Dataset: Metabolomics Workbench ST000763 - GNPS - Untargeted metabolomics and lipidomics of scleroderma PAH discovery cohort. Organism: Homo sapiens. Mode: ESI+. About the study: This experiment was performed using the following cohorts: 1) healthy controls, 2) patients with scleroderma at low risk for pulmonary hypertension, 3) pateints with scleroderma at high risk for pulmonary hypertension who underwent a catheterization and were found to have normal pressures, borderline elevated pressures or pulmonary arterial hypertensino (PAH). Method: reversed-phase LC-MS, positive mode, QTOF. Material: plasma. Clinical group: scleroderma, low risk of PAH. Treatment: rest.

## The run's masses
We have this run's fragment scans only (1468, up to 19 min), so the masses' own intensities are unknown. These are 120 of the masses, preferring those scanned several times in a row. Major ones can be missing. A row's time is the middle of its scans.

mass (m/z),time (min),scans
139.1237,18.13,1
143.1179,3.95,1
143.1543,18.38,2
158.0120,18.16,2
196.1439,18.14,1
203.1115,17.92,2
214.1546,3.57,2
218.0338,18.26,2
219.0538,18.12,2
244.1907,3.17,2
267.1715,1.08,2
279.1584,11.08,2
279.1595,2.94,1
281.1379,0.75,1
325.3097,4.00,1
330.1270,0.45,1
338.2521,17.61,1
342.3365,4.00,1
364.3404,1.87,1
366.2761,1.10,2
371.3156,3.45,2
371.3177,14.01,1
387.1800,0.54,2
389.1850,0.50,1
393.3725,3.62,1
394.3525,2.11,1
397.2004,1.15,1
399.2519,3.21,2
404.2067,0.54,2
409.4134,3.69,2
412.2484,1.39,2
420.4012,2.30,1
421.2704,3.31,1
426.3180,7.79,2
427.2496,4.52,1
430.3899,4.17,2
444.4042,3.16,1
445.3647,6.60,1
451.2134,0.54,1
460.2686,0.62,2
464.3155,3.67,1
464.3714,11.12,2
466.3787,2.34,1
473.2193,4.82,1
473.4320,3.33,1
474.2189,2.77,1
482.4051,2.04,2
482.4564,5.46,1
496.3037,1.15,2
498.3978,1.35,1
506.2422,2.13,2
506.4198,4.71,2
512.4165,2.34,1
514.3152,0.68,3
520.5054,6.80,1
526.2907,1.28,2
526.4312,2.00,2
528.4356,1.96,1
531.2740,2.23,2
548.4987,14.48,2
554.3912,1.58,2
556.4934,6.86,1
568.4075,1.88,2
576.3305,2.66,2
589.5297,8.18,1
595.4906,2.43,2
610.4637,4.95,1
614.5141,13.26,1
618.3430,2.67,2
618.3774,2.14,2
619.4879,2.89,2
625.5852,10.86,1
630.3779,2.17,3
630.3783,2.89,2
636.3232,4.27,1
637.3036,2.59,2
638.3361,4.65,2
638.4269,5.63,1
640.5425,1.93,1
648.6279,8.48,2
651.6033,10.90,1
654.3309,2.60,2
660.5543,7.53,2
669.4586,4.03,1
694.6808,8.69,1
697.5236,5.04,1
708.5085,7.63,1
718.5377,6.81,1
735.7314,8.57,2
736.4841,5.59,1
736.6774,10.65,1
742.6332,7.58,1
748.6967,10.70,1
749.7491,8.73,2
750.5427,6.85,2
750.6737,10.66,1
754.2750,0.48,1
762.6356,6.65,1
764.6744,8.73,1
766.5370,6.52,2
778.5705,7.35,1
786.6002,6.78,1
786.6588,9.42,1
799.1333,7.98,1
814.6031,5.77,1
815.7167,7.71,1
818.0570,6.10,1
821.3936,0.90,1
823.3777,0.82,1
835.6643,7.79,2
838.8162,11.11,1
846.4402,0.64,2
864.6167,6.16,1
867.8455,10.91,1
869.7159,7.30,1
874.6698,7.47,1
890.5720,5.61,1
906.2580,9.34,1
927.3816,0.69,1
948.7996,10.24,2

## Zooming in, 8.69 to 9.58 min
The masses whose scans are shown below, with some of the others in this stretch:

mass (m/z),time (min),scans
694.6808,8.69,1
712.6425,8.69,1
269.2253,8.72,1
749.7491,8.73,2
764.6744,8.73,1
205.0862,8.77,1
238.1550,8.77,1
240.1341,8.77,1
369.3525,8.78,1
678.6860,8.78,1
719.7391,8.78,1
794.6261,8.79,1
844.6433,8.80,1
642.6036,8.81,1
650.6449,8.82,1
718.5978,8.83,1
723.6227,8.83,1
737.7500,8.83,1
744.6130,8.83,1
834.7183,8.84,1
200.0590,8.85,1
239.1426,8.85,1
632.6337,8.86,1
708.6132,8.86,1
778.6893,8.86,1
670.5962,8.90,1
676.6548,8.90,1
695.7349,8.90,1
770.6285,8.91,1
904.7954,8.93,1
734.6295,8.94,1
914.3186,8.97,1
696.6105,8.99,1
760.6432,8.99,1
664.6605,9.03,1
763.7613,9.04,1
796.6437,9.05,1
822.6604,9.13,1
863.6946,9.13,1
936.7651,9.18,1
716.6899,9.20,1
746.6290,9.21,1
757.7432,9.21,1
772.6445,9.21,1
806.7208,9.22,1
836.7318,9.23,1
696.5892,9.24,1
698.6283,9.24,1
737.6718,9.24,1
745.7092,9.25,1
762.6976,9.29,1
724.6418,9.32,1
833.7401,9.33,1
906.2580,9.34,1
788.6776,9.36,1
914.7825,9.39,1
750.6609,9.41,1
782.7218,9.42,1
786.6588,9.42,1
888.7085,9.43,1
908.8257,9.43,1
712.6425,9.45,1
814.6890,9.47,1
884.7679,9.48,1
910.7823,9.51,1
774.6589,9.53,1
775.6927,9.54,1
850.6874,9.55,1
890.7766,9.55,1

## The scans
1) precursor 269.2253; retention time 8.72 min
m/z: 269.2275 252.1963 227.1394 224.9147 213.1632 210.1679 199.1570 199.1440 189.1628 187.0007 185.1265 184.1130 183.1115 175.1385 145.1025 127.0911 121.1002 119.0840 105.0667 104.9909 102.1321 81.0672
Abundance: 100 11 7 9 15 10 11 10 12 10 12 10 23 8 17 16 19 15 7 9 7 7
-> Losses from the precursor: C4H8 to 213.1632.

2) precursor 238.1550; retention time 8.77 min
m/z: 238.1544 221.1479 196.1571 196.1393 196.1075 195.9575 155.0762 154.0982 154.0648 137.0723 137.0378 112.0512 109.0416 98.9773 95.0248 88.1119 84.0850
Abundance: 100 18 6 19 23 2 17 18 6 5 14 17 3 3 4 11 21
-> Best ion formula, uncertain: C12H20N3O2+. This ion alone may not settle the call.

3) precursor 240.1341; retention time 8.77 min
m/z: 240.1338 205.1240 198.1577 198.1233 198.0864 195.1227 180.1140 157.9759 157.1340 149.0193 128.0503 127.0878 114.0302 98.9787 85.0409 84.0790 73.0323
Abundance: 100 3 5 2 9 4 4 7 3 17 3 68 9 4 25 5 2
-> Best ion formula, uncertain: C11H18N3O3+.
Peaks: m/z 85.0409 C3H5N2O+ | m/z 114.0302 C3H4N3O2+ | m/z 127.0878 C6H11N2O+ | m/z 157.1340 C8H17N2O+ loss of C3HNO2 | m/z 180.1140 C9H14N3O+ loss of C2H4O2 | m/z 198.0864 C8H12N3O3+ loss of C3H6 | m/z 240.1338 C11H18N3O3+ precursor

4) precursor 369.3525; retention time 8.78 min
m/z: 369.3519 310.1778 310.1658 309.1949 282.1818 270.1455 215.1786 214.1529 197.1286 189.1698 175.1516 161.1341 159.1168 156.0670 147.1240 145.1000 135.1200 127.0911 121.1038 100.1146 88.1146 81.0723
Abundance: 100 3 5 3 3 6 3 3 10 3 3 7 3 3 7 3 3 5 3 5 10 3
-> Fragments with one fitting formula: 159.1168 C12H15+, 147.1240 C5H15N4O+.

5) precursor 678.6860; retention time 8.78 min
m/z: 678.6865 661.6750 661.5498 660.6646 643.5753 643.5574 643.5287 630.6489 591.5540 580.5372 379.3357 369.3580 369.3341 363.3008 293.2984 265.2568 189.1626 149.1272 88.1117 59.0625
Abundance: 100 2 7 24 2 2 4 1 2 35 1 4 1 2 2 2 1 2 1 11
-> Likely inorganic or metal-containing ion.

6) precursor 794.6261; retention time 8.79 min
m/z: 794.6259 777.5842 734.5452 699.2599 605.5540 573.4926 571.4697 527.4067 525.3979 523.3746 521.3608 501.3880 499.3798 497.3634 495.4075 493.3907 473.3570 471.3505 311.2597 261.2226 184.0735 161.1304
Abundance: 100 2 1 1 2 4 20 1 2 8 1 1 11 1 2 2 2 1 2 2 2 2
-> Best ion formula, uncertain: C50H84NO6+.
Peaks: m/z 261.2226 C18H29O+ | m/z 311.2597 C19H35O3+ | m/z 471.3505 C30H47O4+ | m/z 493.3907 C30H53O5+ | m/z 495.4075 C30H55O5+ | m/z 497.3634 C32H49O4+ | m/z 499.3798 C32H51O4+ | m/z 525.3979 C34H53O4+ | m/z 571.4697 C37H63O4+ | m/z 605.5540 C39H73O4+ | m/z 794.6259 C50H84NO6+ precursor

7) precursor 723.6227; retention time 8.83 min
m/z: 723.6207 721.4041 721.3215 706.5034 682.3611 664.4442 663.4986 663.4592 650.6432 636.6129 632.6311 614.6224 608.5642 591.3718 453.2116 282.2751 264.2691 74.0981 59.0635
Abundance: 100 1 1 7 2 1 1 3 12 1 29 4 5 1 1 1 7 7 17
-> Composition C43H83N2O6+; not identified further. This ion alone may not settle the call.

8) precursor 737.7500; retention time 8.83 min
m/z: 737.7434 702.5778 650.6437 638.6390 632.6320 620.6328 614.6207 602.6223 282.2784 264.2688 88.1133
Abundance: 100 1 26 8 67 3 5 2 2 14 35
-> Ranked ion formulas (unconfirmed): C47H97N2O3+, score 0.20. Fragments with one fitting formula: 88.1133 C5H14N+.

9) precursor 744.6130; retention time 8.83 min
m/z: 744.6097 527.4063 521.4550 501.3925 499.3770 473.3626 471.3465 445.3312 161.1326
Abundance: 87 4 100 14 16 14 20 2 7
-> Best ion formula, uncertain: C46H82NO6+.
Peaks: m/z 161.1326 C12H17+ | m/z 471.3465 C30H47O4+ | m/z 473.3626 C30H49O4+ | m/z 499.3770 C32H51O4+ | m/z 501.3925 C32H53O4+ | m/z 521.4550 C33H61O4+ | m/z 744.6097 C46H82NO6+ precursor

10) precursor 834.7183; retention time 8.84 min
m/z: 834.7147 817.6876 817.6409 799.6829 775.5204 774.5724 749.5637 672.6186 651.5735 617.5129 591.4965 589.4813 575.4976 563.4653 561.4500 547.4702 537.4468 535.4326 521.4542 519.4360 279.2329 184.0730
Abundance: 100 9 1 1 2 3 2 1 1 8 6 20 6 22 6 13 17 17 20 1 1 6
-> Best ion formula, uncertain: C51H96NO7+.
Peaks: m/z 521.4542 C33H61O4+ | m/z 547.4702 C35H63O4+ | m/z 561.4500 C35H61O5+ | m/z 563.4653 C35H63O5+ | m/z 589.4813 C37H65O5+ | m/z 591.4965 C37H67O5+ | m/z 617.5129 C39H69O5+ | m/z 672.6186 C40H82NO6+ | m/z 834.7147 C51H96NO7+ precursor

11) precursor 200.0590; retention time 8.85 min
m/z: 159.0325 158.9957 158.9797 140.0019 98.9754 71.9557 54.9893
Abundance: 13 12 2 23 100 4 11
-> Likely calcium adduct ion: CaC7H14NO3+.

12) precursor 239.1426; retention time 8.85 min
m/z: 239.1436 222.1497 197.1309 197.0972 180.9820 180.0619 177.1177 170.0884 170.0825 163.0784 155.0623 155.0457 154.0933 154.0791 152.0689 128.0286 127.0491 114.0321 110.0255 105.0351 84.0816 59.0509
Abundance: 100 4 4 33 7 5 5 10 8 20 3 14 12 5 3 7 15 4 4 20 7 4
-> Losses from the precursor: C3H6 to 197.0972.

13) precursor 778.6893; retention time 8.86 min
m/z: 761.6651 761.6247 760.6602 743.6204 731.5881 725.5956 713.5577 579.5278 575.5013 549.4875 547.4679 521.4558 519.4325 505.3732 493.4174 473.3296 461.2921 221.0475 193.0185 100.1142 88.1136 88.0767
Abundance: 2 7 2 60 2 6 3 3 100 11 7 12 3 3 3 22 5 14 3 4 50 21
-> Composition C48H92NO6+; not identified further. This scan alone may not settle the call.

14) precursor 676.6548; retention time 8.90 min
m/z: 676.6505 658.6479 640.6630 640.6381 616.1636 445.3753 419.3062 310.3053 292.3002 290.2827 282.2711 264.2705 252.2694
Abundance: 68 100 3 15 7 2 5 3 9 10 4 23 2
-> A weak lead: Cer 44:2;O2, C44H85NO3, [M+H]+.
Peaks: m/z 264.2705 C18H34N+ | m/z 292.3002 C20H38N+ | m/z 640.6381 C44H82NO+ loss of 2 H2O | m/z 658.6479 C44H84NO2+ loss of H2O

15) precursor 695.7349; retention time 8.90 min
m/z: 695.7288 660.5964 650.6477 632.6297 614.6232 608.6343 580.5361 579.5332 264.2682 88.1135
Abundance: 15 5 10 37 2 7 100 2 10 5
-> Likely inorganic or metal-containing ion.

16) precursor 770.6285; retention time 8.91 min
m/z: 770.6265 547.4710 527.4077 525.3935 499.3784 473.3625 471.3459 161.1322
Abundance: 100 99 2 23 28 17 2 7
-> Best ion formula, uncertain: C48H84NO6+.
Peaks: m/z 161.1322 C12H17+ | m/z 473.3625 C30H49O4+ | m/z 499.3784 C32H51O4+ | m/z 525.3935 C34H53O4+ | m/z 547.4710 C35H63O4+ | m/z 770.6265 C48H84NO6+ precursor

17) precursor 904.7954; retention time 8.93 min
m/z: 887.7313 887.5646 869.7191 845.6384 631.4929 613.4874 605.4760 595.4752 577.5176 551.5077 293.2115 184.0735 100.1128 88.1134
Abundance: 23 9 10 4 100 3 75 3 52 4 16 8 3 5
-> Best ion formula, uncertain: C56H106NO7+.
Peaks: m/z 293.2115 C18H29O3+ | m/z 551.5077 C35H67O4+ | m/z 577.5176 C37H69O4+ | m/z 605.4760 C37H65O6+

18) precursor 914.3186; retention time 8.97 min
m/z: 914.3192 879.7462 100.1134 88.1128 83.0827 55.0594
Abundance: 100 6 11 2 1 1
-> Fragments with one fitting formula: 100.1134 C6H14N+, 88.1128 C5H14N+.

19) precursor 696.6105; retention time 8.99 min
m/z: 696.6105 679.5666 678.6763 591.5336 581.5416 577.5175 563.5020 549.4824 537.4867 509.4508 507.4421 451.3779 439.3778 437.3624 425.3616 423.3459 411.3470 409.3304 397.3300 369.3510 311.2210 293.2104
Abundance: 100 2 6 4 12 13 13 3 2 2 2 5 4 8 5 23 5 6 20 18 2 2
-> Composition C42H82NO6+; not identified further.
Peaks: m/z 293.2104 C18H29O3+ | m/z 311.2210 C18H31O4+ | m/z 369.3510 C27H45+ | m/z 397.3300 C24H45O4+ | m/z 409.3304 C25H45O4+ | m/z 411.3470 C25H47O4+ | m/z 423.3459 C26H47O4+ | m/z 425.3616 C26H49O4+ | m/z 437.3624 C27H49O4+ | m/z 439.3778 C27H51O4+ | m/z 451.3779 C28H51O4+ | m/z 507.4421 C32H59O4+ | m/z 537.4867 C34H65O4+ | m/z 563.5020 C36H67O4+ | m/z 577.5175 C37H69O4+ | m/z 591.5336 C38H71O4+ | m/z 696.6105 C42H82NO6+ precursor

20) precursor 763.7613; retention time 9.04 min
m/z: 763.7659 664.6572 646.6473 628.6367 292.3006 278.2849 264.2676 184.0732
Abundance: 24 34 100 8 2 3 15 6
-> C49H99N2O3+; most likely C49H95NO3 as [M+NH4]+. No structure assigned.
Peaks: m/z 264.2676 C18H34N+ | m/z 646.6473 C43H84NO2+ | m/z 763.7659 C49H99N2O3+ precursor

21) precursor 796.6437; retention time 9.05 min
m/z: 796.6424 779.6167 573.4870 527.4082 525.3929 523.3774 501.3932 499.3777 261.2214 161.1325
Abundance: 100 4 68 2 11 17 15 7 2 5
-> Best ion formula, uncertain: C50H86NO6+.
Peaks: m/z 161.1325 C12H17+ | m/z 499.3777 C32H51O4+ | m/z 501.3932 C32H53O4+ | m/z 523.3774 C34H51O4+ | m/z 525.3929 C34H53O4+ | m/z 573.4870 C37H65O4+ | m/z 779.6167 C50H83O6+ loss of NH3 | m/z 796.6424 C50H86NO6+ precursor

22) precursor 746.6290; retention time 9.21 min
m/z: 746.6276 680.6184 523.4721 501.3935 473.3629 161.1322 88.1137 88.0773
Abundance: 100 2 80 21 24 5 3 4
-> Best ion formula, uncertain: C46H84NO6+.
Peaks: m/z 161.1322 C12H17+ | m/z 473.3629 C30H49O4+ | m/z 501.3935 C32H53O4+ | m/z 523.4721 C33H63O4+ | m/z 746.6276 C46H84NO6+ precursor

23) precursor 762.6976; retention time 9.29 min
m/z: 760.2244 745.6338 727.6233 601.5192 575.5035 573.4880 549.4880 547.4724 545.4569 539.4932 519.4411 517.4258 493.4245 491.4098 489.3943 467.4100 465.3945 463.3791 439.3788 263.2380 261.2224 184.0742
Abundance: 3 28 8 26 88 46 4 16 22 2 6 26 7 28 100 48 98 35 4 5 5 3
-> Best ion formula, uncertain: C48H92NO5+.
Peaks: m/z 261.2224 C18H29O+ | m/z 263.2380 C18H31O+ | m/z 463.3791 C29H51O4+ | m/z 465.3945 C29H53O4+ | m/z 467.4100 C29H55O4+ | m/z 491.4098 C31H55O4+ | m/z 493.4245 C31H57O4+ | m/z 519.4411 C33H59O4+ | m/z 547.4724 C35H63O4+ | m/z 549.4880 C35H65O4+ | m/z 575.5035 C37H67O4+

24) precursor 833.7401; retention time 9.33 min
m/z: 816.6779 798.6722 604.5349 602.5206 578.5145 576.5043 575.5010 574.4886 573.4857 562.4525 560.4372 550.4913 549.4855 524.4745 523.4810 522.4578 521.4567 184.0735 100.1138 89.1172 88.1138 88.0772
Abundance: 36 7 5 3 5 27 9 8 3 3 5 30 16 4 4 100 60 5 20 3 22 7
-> Best ion formula, uncertain: C52H98NO6+. The selected precursor is its M+1 isotope peak.

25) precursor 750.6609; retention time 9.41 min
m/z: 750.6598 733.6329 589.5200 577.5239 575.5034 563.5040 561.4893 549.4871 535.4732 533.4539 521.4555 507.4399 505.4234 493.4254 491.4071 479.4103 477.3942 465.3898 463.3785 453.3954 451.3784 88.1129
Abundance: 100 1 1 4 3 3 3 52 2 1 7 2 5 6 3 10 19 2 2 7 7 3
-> Level 3: TG 43:2 | C46H84O6 | [M+NH4]+.
Peaks: m/z 88.1129 C5H14N+ | m/z 451.3784 C28H51O4+ | m/z 453.3954 C28H53O4+ | m/z 477.3942 C30H53O4+ | m/z 479.4103 C30H55O4+ | m/z 493.4254 C31H57O4+ | m/z 505.4234 C32H57O4+ | m/z 521.4555 C33H61O4+ | m/z 549.4871 C35H65O4+ | m/z 561.4893 C36H65O4+ | m/z 563.5040 C36H67O4+ | m/z 575.5034 C37H67O4+ | m/z 577.5239 C37H69O4+ | m/z 750.6598 C46H88NO6+ precursor

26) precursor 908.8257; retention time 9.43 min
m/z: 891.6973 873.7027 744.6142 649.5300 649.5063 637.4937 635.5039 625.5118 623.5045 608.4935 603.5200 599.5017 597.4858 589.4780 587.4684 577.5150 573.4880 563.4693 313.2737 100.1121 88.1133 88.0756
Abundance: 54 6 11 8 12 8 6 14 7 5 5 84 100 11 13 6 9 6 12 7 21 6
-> Fragments with one fitting formula: 100.1121 C6H14N+, 88.1133 C5H14N+, 88.0756 C4H10NO+.

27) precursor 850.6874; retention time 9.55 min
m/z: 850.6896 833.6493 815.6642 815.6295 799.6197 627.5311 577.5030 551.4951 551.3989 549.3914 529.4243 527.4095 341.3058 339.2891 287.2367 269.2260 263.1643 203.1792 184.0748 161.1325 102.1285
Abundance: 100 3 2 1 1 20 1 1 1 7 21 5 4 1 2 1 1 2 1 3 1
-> Best ion formula, uncertain: C54H92NO6+.
Peaks: m/z 161.1325 C12H17+ | m/z 203.1792 C15H23+ | m/z 263.1643 C16H23O3+ | m/z 269.2260 C20H29+ | m/z 287.2367 C20H31O+ | m/z 341.3058 C21H41O3+ | m/z 527.4095 C34H55O4+ | m/z 529.4243 C34H57O4+ | m/z 850.6896 C54H92NO6+ precursor

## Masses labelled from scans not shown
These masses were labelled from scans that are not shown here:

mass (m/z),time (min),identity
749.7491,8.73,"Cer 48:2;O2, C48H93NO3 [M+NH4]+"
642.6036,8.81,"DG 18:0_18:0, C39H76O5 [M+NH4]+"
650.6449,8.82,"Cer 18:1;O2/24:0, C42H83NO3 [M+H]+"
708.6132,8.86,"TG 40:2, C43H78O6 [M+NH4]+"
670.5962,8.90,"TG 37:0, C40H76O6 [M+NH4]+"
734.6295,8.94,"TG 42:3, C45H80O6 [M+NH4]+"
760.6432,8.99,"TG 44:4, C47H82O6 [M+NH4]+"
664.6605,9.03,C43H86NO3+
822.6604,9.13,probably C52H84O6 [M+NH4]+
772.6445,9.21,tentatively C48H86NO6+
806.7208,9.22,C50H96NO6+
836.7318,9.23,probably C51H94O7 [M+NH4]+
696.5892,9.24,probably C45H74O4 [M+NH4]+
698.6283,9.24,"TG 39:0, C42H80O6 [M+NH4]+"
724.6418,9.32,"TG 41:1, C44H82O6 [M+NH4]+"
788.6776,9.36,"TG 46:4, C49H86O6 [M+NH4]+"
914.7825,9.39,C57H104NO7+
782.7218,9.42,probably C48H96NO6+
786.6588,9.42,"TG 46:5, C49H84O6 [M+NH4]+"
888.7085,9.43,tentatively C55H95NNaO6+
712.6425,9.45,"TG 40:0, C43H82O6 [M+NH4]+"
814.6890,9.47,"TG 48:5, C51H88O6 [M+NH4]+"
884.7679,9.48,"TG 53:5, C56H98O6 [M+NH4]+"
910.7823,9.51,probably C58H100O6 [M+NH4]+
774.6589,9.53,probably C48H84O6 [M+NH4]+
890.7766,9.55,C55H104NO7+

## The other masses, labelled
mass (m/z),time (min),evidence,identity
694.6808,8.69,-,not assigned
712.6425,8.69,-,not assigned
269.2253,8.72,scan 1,not assigned
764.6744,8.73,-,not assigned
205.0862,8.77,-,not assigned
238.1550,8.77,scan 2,tentatively C12H20N3O2+
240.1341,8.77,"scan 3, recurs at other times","tentatively C11H18N3O3+ (perhaps background, or a peak's tail)"
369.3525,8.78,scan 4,not assigned
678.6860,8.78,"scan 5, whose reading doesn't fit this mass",not assigned
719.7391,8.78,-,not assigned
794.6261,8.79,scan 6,tentatively C50H84NO6+
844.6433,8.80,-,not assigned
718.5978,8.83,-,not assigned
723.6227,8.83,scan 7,probably C43H83N2O6+
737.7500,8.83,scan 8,not assigned
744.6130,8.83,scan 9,tentatively C46H82NO6+
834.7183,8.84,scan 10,tentatively C51H96NO7+
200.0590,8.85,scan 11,probably a calcium adduct ion
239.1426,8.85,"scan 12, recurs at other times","not assigned (perhaps background, or a peak's tail)"
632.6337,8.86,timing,probably [M+H-H2O]+ of the molecule that gives 650.6449 (Cer 18:1;O2/24:0)
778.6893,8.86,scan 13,probably C48H92NO6+
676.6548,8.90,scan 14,"tentatively Cer 44:2;O2, C44H85NO3 [M+H]+"
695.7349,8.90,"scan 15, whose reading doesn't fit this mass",not assigned
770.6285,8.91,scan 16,tentatively C48H84NO6+
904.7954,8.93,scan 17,tentatively C56H106NO7+
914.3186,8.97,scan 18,not assigned
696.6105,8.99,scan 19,C42H82NO6+
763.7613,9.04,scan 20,probably C49H95NO3 [M+NH4]+
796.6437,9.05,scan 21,tentatively C50H86NO6+
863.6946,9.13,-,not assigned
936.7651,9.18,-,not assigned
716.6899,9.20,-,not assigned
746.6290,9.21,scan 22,tentatively C46H84NO6+
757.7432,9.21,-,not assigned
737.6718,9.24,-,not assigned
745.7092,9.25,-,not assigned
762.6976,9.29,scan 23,tentatively C48H92NO5+
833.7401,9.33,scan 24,perhaps an isotope peak of C52H98NO6+
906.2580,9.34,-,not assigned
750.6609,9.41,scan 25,"TG 43:2, C46H84O6 [M+NH4]+"
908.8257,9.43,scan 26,not assigned
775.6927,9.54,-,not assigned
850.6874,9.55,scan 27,tentatively C54H92NO6+

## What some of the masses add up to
- At 8.82 min, 2 masses probably come from one molecule, Cer 18:1;O2/24:0 (C42H83NO3): 650.6449 [M+H]+ and 632.6337 [M+H-H2O]+.